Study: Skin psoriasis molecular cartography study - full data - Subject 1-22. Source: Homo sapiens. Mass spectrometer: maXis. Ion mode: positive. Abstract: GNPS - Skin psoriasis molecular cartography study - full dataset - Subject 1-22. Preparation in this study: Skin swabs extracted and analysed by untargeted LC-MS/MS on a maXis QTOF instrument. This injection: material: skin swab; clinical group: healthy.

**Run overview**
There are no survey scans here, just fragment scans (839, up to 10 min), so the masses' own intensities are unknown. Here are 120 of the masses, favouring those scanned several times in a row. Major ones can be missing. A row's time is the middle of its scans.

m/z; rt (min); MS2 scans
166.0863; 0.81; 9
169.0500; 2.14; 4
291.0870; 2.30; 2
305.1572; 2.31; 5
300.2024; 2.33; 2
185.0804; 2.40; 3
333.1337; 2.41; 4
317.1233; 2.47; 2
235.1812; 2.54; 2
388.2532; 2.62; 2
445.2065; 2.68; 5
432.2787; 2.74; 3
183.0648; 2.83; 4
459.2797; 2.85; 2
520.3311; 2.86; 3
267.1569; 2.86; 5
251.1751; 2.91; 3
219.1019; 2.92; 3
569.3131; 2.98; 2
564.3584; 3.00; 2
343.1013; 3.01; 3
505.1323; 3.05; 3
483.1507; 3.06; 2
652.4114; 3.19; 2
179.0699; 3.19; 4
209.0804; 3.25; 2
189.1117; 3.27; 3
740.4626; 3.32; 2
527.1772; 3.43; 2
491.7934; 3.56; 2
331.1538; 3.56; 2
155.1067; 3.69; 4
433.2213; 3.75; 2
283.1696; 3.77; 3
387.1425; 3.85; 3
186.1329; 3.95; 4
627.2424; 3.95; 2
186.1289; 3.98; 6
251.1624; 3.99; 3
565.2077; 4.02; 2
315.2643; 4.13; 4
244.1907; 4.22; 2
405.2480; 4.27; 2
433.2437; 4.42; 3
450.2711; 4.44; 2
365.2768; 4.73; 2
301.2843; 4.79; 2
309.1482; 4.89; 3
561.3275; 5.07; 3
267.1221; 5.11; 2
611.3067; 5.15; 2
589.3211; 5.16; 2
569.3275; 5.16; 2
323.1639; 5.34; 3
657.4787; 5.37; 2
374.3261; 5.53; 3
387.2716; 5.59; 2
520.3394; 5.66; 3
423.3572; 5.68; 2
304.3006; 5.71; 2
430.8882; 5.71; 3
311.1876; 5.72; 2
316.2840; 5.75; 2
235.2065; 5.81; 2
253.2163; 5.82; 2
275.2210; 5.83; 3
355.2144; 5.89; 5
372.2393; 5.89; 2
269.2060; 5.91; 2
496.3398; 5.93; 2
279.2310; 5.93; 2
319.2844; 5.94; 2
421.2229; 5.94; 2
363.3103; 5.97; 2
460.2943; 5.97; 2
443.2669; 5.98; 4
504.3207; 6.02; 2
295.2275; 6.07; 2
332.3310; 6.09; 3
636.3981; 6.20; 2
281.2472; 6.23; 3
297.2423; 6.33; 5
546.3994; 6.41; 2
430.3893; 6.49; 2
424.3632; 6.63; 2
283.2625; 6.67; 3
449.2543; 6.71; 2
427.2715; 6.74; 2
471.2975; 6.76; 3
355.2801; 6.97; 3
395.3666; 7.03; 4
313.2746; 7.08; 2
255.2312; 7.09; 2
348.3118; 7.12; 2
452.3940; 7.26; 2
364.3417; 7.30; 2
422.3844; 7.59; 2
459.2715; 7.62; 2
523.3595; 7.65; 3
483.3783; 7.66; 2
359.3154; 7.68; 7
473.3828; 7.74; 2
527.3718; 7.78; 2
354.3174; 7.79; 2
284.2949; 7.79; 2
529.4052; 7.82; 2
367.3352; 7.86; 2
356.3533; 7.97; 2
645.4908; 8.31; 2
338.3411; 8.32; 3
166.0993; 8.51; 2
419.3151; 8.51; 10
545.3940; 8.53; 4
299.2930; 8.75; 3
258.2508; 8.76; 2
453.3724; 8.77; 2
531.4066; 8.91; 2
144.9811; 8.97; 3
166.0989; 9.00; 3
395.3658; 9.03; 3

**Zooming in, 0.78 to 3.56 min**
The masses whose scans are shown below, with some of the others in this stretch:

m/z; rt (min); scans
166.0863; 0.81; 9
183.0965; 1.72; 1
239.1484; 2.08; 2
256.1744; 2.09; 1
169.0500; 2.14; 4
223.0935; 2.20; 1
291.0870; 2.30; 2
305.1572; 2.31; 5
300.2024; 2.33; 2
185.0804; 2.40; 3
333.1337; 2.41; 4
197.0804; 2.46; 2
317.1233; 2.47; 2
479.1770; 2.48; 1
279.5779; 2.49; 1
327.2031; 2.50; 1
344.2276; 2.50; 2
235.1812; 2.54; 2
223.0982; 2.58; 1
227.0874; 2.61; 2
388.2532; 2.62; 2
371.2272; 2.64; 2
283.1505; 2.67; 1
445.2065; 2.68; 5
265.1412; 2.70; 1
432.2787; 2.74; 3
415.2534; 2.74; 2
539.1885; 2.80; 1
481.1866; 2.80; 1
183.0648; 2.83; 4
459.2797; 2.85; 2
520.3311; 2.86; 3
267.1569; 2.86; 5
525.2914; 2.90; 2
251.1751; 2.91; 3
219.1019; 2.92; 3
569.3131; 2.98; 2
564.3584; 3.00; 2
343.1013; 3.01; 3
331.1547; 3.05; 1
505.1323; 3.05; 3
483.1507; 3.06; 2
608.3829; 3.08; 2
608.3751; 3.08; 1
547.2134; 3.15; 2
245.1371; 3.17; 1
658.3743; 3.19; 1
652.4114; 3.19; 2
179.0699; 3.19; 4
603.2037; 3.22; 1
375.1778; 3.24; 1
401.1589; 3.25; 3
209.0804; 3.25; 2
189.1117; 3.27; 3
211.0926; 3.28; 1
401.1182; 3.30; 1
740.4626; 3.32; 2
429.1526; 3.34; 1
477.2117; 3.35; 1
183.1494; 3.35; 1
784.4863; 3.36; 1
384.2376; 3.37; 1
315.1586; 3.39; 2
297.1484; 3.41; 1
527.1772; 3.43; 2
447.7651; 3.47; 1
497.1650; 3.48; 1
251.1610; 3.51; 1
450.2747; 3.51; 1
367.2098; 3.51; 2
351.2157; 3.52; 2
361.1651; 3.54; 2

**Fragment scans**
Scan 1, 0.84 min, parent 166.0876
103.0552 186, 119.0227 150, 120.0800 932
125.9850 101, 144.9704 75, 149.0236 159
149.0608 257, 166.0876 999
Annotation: Precursor loses NH3 to 149.0608. By mass alone: 103.0552 C8H7+. No confident formula. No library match.

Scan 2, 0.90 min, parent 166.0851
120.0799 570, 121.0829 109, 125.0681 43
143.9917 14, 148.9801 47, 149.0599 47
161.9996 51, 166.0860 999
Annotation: Ion formula probably C9H12NO2+. This scan alone may not settle the call.
Peaks:
m/z 166.0860 C9H12NO2+ (precursor)
m/z 149.0599 C9H9O2+ (NH3 lost)
m/z 120.0799 C8H10N+ (CH2O2 lost)
Possible structures (probability):
0.23 Cinnamic acid, O=C(O)C=Cc1ccccc1 as [M+NH4]+
0.03 Phenylalanine, NC(Cc1ccccc1)C(=O)O as [M+H]+
0.74 not listed

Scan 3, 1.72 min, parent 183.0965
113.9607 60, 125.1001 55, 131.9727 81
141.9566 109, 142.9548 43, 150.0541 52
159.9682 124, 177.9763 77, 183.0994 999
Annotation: Likely inorganic or metal-containing ion.

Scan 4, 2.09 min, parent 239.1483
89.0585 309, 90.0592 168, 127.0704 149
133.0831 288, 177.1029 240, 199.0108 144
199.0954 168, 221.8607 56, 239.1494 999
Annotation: Tentatively pentaethylene glycol, OCCOCCOCCOCCOCCO (C10H22O6, [M+H]+).

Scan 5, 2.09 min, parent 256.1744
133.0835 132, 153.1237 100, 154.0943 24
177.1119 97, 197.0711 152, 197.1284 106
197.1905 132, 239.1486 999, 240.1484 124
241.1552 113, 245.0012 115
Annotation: Comes out with scan 4, and together they fit one molecule, C10H22O6, as [M+H]+ there and [M+NH4]+ here. Likely pentaethylene glycol, OCCOCCOCCOCCOCCO (C10H22O6, [M+NH4]+). This scan alone may not settle the call.
Peaks:
m/z 239.1486 C10H23O6+ (NH3 lost)
m/z 177.1119 C8H17O4+ (*CCOCCOCCOCCO)
Possible structures for C10H22O6 [M+NH4]+ (probability):
0.82 pentaethylene glycol, OCCOCCOCCOCCOCCO
0.18 not listed

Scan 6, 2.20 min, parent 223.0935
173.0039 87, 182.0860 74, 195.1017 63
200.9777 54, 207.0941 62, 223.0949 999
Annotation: Ion formula probably C10H16NaO4+. This scan alone may not settle the call.

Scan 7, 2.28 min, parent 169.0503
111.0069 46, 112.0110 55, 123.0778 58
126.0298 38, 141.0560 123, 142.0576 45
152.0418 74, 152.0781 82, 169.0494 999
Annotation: Composition C8H9O4+; not identified further. This scan alone may not settle the call.

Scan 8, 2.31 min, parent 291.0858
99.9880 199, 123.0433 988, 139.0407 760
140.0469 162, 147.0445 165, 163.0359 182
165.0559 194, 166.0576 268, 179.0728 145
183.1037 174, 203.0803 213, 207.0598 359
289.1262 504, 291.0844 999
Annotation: Composition C15H15O6+; not identified further. This scan alone may not settle the call. Much of the strong signal is not assigned to this ion.

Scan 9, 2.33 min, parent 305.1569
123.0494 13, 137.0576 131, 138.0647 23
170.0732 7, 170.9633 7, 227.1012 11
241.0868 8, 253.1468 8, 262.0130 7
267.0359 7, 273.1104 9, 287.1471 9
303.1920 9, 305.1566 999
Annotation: [M+Na]+ of C12H26O7; a weak lead is Hexaethylene glycol, OCCOCCOCCOCCOCCOCCO or something close to it. This ion alone may not settle the call.
Peaks:
m/z 305.1566 C12H26NaO7+ (precursor)
m/z 287.1471 C12H24NaO6+ (H2O lost)

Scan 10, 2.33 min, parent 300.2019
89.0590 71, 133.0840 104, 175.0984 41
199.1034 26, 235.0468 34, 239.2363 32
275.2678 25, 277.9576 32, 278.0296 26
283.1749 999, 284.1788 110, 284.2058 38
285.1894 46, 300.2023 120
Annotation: Comes out with scan 9, and the two masses fit one molecule, C12H26O7, as [M+Na]+ there and [M+NH4]+ here. The ion is then C12H30NO7+.
Peaks:
m/z 300.2023 C12H30NO7+ (precursor)
m/z 283.1749 C12H27O7+ (NH3 lost)
m/z 89.0590 C4H9O2+

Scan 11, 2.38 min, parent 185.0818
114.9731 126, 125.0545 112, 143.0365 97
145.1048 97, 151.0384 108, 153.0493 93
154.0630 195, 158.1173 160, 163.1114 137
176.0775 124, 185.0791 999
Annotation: Composition C9H13O4+; not identified further. This scan alone may not settle the call.

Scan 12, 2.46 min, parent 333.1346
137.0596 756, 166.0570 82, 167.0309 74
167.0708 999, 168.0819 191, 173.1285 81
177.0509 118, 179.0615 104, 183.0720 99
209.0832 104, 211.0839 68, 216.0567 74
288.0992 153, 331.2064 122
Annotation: Composition C18H21O6+; not identified further. This scan alone may not settle the call.
Peaks:
m/z 288.0992 C16H16O5+•
m/z 167.0708 C9H11O3+ (C9H10O3 lost)
m/z 137.0596 C8H9O2+ (C10H12O4 lost)

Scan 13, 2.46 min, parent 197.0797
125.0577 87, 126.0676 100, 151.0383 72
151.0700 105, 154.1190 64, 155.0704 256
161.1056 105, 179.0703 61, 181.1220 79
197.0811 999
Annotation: Likely formula C10H12O4 ([M+H]+, ion C10H13O4+).
Peaks:
m/z 197.0811 C10H13O4+ (precursor)
m/z 179.0703 C10H11O3+ (H2O lost)
m/z 155.0704 C8H11O3+ (C2H2O lost)
m/z 151.0383 C8H7O3+ (C2H6O lost)
Possible structures for C10H12O4 [M+H]+ (probability):
0.21 Xanthoxylin, COc1cc(O)c(C(C)=O)c(OC)c1
0.04 3-acetyl-2-methyl-4,7a-dihydro-3aH-furo[2,3-b]pyran-5-one, CC(=O)C1=C(C)OC2OCC(=O)CC12
0.75 not listed

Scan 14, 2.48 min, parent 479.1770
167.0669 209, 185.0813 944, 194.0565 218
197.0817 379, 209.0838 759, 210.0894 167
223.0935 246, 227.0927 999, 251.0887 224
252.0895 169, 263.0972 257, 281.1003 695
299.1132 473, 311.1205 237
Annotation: [M+H]+ of C20H30O13; probably Kelampayoside A, COc1cc(OC2OC(COC3OCC(O)(CO)C3O)C(O)C(O)C2O)cc(OC)c1OC or a near isomer.
Peaks:
m/z 299.1132 C14H19O7+ (C6H12O6 lost)
m/z 281.1003 C14H17O6+ (C6H14O7 lost)
m/z 227.0927 C11H15O5+
m/z 197.0817 C10H13O4+
m/z 194.0565 C10H10O4+•
m/z 185.0813 C9H13O4+
Possible structures for C20H30O13 [M+H]+ (probability):
0.23 Kelampayoside A, COc1cc(OC2OC(COC3OCC(O)(CO)C3O)C(O)C(O)C2O)cc(OC)c1OC
0.03 COc1cc(OC2OC(COC3OCC(O)C(O)C3O)C(O)C(O)C2O)cc(OC)c1OC
0.74 not listed

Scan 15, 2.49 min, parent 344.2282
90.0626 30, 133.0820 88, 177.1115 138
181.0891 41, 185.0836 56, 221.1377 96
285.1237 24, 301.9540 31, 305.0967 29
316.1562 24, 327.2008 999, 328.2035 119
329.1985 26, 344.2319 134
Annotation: [M+NH4]+ of C14H30O8: heptaethylene glycol, OCCOCCOCCOCCOCCOCCOCCO. Class: Organooxygen compounds. This scan alone may not settle the call.
Peaks:
m/z 327.2008 C14H31O8+ (NH3 lost)
m/z 177.1115 C8H17O4+ (*CCOCCOCCOCCO)
Possible structures for C14H30O8 [M+NH4]+ (probability):
0.91 heptaethylene glycol, OCCOCCOCCOCCOCCOCCOCCO
0.09 not listed

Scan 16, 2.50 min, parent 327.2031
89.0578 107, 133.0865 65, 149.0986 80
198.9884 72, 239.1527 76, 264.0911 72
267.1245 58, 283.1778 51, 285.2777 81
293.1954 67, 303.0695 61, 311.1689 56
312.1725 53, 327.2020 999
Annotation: Comes out with scan 15, and the two masses fit one molecule, C14H30O8, as [M+NH4]+ there and [M+H]+ here. So this ion is probably C14H31O8+.

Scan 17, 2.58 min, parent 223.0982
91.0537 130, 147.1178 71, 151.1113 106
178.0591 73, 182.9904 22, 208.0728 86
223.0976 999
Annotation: By mass alone: 147.1178 C11H15+, 91.0537 C7H7+. Possible markers: 91.0537 (benzyl or tropylium). No confident formula. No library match.

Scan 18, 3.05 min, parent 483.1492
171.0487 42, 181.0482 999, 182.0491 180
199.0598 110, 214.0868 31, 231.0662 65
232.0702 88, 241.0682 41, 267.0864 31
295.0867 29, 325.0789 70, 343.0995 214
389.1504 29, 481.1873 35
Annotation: Ion formula probably C22H27O12+. This ion alone may not settle the call.
Peaks:
m/z 343.0995 C15H19O9+ (C7H8O3 lost)
m/z 231.0662 C13H11O4+
m/z 199.0598 C9H11O5+
m/z 181.0482 C9H9O4+
m/z 171.0487 C4H11O7+

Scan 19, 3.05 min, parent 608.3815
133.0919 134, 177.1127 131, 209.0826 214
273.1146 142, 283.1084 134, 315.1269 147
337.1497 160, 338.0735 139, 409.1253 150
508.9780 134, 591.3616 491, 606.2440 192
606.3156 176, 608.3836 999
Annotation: Ion formula probably C26H58NO14+. This scan alone may not settle the call.

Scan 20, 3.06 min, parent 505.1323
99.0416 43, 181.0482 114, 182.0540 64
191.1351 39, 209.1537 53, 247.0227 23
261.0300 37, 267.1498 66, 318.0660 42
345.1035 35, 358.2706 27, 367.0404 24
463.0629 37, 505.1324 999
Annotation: Likely formula C22H26O12 ([M+Na]+, ion C22H26NaO12+). This ion alone may not settle the call.
Peaks:
m/z 505.1324 C22H26NaO12+ (precursor)
m/z 345.1035 C11H21O12+ (C11H5Na lost)
m/z 209.1537 C13H21O2+
m/z 99.0416 C3H8NaO2+

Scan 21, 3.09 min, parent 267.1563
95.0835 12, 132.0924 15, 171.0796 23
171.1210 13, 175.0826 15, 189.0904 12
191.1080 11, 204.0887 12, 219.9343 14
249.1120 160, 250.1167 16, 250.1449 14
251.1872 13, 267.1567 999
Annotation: Ion formula probably C13H24NaO4+. This scan alone may not settle the call.

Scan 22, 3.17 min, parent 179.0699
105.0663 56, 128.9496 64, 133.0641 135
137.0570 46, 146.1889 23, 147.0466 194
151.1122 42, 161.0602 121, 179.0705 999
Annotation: Composition C10H11O3+; not identified further.

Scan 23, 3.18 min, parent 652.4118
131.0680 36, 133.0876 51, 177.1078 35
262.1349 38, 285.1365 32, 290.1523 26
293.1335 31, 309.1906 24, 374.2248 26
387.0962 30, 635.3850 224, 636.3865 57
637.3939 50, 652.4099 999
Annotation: Composition C28H62NO15+; not identified further. This scan alone may not settle the call.
Peaks:
m/z 652.4099 C28H62NO15+ (precursor)
m/z 635.3850 C28H59O15+ (NH3 lost)
m/z 309.1906 C14H29O7+
m/z 293.1335 C23H17+
m/z 290.1523 C20H20NO+
m/z 285.1365 C17H19NO3+•
m/z 262.1349 C19H18O+•

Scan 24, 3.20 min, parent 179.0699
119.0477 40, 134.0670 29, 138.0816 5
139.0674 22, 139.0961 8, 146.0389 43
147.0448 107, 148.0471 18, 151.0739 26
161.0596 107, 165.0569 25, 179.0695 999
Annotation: Tentatively Coniferyl aldehyde, COc1cc(C=CC=O)ccc1O (C10H10O3, [M+H]+). This scan alone may not settle the call.
Peaks:
m/z 179.0695 C10H11O3+ (precursor)
m/z 161.0596 C10H9O2+ (H2O lost)
m/z 147.0448 C9H7O2+ (CH4O lost)
Possible structures for C10H10O3 [M+H]+ (probability):
0.67 Coniferyl aldehyde, COc1cc(C=CC=O)ccc1O
0.04 3-(3-hydroxy-4-methoxyphenyl)prop-2-enal, COc1ccc(C=CC=O)cc1O
0.29 not listed

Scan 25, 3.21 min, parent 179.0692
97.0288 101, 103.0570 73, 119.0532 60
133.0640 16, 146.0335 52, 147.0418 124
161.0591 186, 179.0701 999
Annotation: Composition C10H11O3+; not identified further. This scan alone may not settle the call.

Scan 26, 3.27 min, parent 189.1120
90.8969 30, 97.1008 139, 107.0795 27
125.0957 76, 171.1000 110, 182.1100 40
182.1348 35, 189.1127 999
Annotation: Tentatively Azelaic acid, O=C(O)CCCCCCCC(=O)O (C9H16O4, [M+H]+).

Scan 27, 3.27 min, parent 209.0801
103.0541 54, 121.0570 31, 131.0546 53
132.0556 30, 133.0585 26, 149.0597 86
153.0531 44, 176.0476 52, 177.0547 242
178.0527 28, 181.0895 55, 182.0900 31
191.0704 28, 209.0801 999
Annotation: Likely formula C11H12O4 ([M+H]+, ion C11H13O4+).
Peaks:
m/z 209.0801 C11H13O4+ (precursor)
m/z 191.0704 C11H11O3+ (H2O lost)
m/z 177.0547 C10H9O3+ (CH4O lost)
m/z 176.0476 C10H8O3+•
m/z 149.0597 C9H9O2+ (C2H4O2 lost)
m/z 132.0556 C9H8O+•
m/z 103.0541 C8H7+ (C3H6O4 lost)

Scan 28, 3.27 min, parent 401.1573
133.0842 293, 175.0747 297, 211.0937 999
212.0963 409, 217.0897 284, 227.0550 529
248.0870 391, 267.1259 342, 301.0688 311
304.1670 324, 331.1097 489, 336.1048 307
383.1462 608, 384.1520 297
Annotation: Composition C22H25O7+; not identified further. This scan alone may not settle the call.

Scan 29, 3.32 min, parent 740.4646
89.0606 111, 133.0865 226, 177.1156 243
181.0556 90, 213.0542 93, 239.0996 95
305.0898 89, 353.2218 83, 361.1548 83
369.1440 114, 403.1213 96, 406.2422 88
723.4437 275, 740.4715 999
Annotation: By mass alone: 133.0865 C6H13O3+, 89.0606 C4H9O2+. Possible markers: 133.0865 (polyethylene glycol unit), 89.0606 (polyethylene glycol unit). No confident formula. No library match.

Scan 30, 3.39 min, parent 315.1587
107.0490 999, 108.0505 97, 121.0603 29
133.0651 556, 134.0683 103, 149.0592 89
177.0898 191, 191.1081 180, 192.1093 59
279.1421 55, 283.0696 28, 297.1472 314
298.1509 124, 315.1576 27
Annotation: Likely formula C19H22O4 ([M+H]+, ion C19H23O4+). This scan alone may not settle the call.
Peaks:
m/z 315.1576 C19H23O4+ (precursor)
m/z 297.1472 C19H21O3+ (H2O lost)
m/z 177.0898 C11H13O2+ (C8H10O2 lost)
m/z 149.0592 C9H9O2+ (C10H14O2 lost)
m/z 133.0651 C9H9O+ (C10H14O3 lost)
m/z 107.0490 C7H7O+

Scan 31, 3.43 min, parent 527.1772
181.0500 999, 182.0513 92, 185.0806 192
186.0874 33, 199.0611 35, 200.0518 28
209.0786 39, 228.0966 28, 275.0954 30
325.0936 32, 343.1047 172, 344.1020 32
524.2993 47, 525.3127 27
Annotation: [M+H]+ of C24H30O13; a weak lead is COc1cc(C(=O)OCC2OC(Oc3cc(OC)c(OC)c(OC)c3)C(O)C(O)C2O)cc(OC)c1O or something close to it.
Peaks:
m/z 343.1047 C15H19O9+ (C9H12O4 lost)
m/z 185.0806 C9H13O4+
m/z 181.0500 C9H9O4+
Possible structures for C24H30O13 [M+H]+ (probability):
0.12 COc1cc(C(=O)OCC2OC(Oc3cc(OC)c(OC)c(OC)c3)C(O)C(O)C2O)cc(OC)c1O
0.04 COc1cc(OC)c(OC2OC(COC(=O)c3cc(OC)c(O)c(OC)c3)C(O)C(O)C2O)c(OC)c1 (in silico)
0.84 not listed

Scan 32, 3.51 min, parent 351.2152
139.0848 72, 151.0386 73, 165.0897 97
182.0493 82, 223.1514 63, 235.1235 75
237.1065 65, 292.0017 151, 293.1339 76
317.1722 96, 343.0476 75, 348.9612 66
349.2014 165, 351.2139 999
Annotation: Ion formula probably C20H31O5+. This scan alone may not settle the call.

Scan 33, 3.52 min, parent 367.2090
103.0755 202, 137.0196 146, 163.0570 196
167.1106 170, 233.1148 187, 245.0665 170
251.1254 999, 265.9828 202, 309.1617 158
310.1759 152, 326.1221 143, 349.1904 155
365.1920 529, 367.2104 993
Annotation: Ion formula probably C18H32NaO6+.

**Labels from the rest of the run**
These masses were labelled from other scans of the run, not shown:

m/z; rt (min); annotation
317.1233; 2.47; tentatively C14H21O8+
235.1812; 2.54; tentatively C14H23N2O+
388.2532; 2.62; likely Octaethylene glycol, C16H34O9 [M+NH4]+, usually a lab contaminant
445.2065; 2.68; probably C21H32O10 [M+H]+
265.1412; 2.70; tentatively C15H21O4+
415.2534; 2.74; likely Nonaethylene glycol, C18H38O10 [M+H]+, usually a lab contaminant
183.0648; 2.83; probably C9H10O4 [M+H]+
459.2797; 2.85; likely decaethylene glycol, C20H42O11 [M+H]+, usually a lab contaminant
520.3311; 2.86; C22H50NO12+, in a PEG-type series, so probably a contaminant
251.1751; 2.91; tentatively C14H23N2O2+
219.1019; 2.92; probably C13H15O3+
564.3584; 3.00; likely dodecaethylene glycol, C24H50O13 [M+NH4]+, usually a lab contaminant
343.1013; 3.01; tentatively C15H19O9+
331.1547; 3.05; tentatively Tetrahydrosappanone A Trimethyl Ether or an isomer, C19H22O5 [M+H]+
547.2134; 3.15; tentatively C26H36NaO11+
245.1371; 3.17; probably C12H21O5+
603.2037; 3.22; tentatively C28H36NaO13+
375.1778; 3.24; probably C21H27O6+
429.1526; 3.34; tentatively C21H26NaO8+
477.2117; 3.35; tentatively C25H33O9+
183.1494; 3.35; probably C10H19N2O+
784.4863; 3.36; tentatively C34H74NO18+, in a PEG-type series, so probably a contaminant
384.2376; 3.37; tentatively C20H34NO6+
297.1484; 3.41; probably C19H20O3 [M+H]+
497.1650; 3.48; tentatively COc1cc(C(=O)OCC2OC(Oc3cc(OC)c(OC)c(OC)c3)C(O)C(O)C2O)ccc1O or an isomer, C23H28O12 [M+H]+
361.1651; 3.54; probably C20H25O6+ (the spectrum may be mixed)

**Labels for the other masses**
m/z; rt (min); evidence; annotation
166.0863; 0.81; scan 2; tentatively C9H12NO2+
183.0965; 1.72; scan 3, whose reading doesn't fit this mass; not assigned
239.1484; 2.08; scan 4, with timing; probably [M+H]+ of the molecule that gives 256.1744 (likely pentaethylene glycol), usually a lab contaminant
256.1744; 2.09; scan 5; likely pentaethylene glycol, C10H22O6 [M+NH4]+, usually a lab contaminant
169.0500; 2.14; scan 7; probably C8H9O4+
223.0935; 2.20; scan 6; tentatively C10H16NaO4+
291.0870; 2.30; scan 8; probably C15H15O6+ (the spectrum may be mixed)
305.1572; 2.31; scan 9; tentatively Hexaethylene glycol or an isomer, C12H26O7 [M+Na]+, usually a lab contaminant
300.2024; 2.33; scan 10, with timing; probably [M+NH4]+ of the molecule that gives 305.1572 (tentatively Hexaethylene glycol or an isomer), usually a lab contaminant
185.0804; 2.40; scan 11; probably C9H13O4+
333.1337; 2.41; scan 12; probably C18H21O6+
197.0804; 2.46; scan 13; probably C10H12O4 [M+H]+
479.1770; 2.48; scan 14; likely Kelampayoside A or an isomer, C20H30O13 [M+H]+
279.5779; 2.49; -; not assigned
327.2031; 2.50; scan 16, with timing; probably [M+H]+ of the molecule that gives 344.2276 (likely heptaethylene glycol), usually a lab contaminant
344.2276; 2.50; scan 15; likely heptaethylene glycol, C14H30O8 [M+NH4]+, usually a lab contaminant
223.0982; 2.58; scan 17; not assigned
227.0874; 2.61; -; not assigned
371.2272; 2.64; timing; probably [M+H]+ of the molecule that gives 388.2532 (likely Octaethylene glycol), usually a lab contaminant
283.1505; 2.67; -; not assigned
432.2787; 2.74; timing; probably [M+NH4]+ of the molecule that gives 415.2534 (likely Nonaethylene glycol), usually a lab contaminant
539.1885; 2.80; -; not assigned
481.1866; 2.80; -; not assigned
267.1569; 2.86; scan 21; tentatively C13H24NaO4+
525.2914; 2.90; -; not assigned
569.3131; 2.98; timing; probably [M+Na]+ of the molecule that gives 564.3584 (likely dodecaethylene glycol), usually a lab contaminant
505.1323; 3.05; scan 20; probably C22H26O12 [M+Na]+
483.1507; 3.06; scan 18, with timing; probably [M+H]+ of the molecule that gives 505.1323 (C22H26O12)
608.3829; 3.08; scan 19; tentatively C26H58NO14+, in a PEG-type series, so probably a contaminant
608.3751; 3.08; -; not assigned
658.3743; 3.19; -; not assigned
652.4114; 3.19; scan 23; probably C28H62NO15+, in a PEG-type series, so probably a contaminant
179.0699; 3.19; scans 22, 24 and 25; tentatively Coniferyl aldehyde, C10H10O3 [M+H]+
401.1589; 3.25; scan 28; probably C22H25O7+
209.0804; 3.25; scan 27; probably C11H12O4 [M+H]+
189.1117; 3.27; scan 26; tentatively Azelaic acid, C9H16O4 [M+H]+
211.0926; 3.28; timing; probably [M+Na]+ of the molecule that gives 189.1117 (tentatively Azelaic acid)
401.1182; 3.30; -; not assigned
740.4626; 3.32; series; probably an ethoxylated polymer, one of a series 44.026 Da apart in neutral mass
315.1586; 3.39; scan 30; probably C19H22O4 [M+H]+
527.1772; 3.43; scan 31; tentatively COc1cc(C(=O)OCC2OC(Oc3cc(OC)c(OC)c(OC)c3)C(O)C(O)C2O)cc(OC)c1O or an isomer, C24H30O13 [M+H]+
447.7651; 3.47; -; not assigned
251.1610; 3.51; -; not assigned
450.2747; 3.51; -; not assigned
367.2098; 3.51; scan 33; tentatively C18H32NaO6+
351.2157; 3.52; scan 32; tentatively C20H31O5+

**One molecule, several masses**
- At 2.09 min, 2 masses probably come from one molecule, likely pentaethylene glycol (C10H22O6), usually a lab contaminant: 256.1744 [M+NH4]+ and 239.1484 [M+H]+.
- At 2.31 min, 2 masses probably come from one molecule, tentatively Hexaethylene glycol or an isomer (C12H26O7), usually a lab contaminant: 305.1572 [M+Na]+ and 300.2024 [M+NH4]+.
- At 2.50 min, 2 masses probably come from one molecule, likely heptaethylene glycol (C14H30O8), usually a lab contaminant: 344.2276 [M+NH4]+ and 327.2031 [M+H]+.
- At 2.62 min, 2 masses probably come from one molecule, likely Octaethylene glycol (C16H34O9), usually a lab contaminant: 388.2532 [M+NH4]+ and 371.2272 [M+H]+.
- At 2.74 min, 2 masses probably come from one molecule, likely Nonaethylene glycol (C18H38O10), usually a lab contaminant: 415.2534 [M+H]+ and 432.2787 [M+NH4]+.
- At 3.00 min, 2 masses probably come from one molecule, likely dodecaethylene glycol (C24H50O13), usually a lab contaminant: 564.3584 [M+NH4]+ and 569.3131 [M+Na]+.
- At 3.05 min, 2 masses probably come from one molecule, C22H26O12: 505.1323 [M+Na]+ and 483.1507 [M+H]+.
- At 3.27 min, 2 masses probably come from one molecule, tentatively Azelaic acid (C9H16O4): 189.1117 [M+H]+ and 211.0926 [M+Na]+.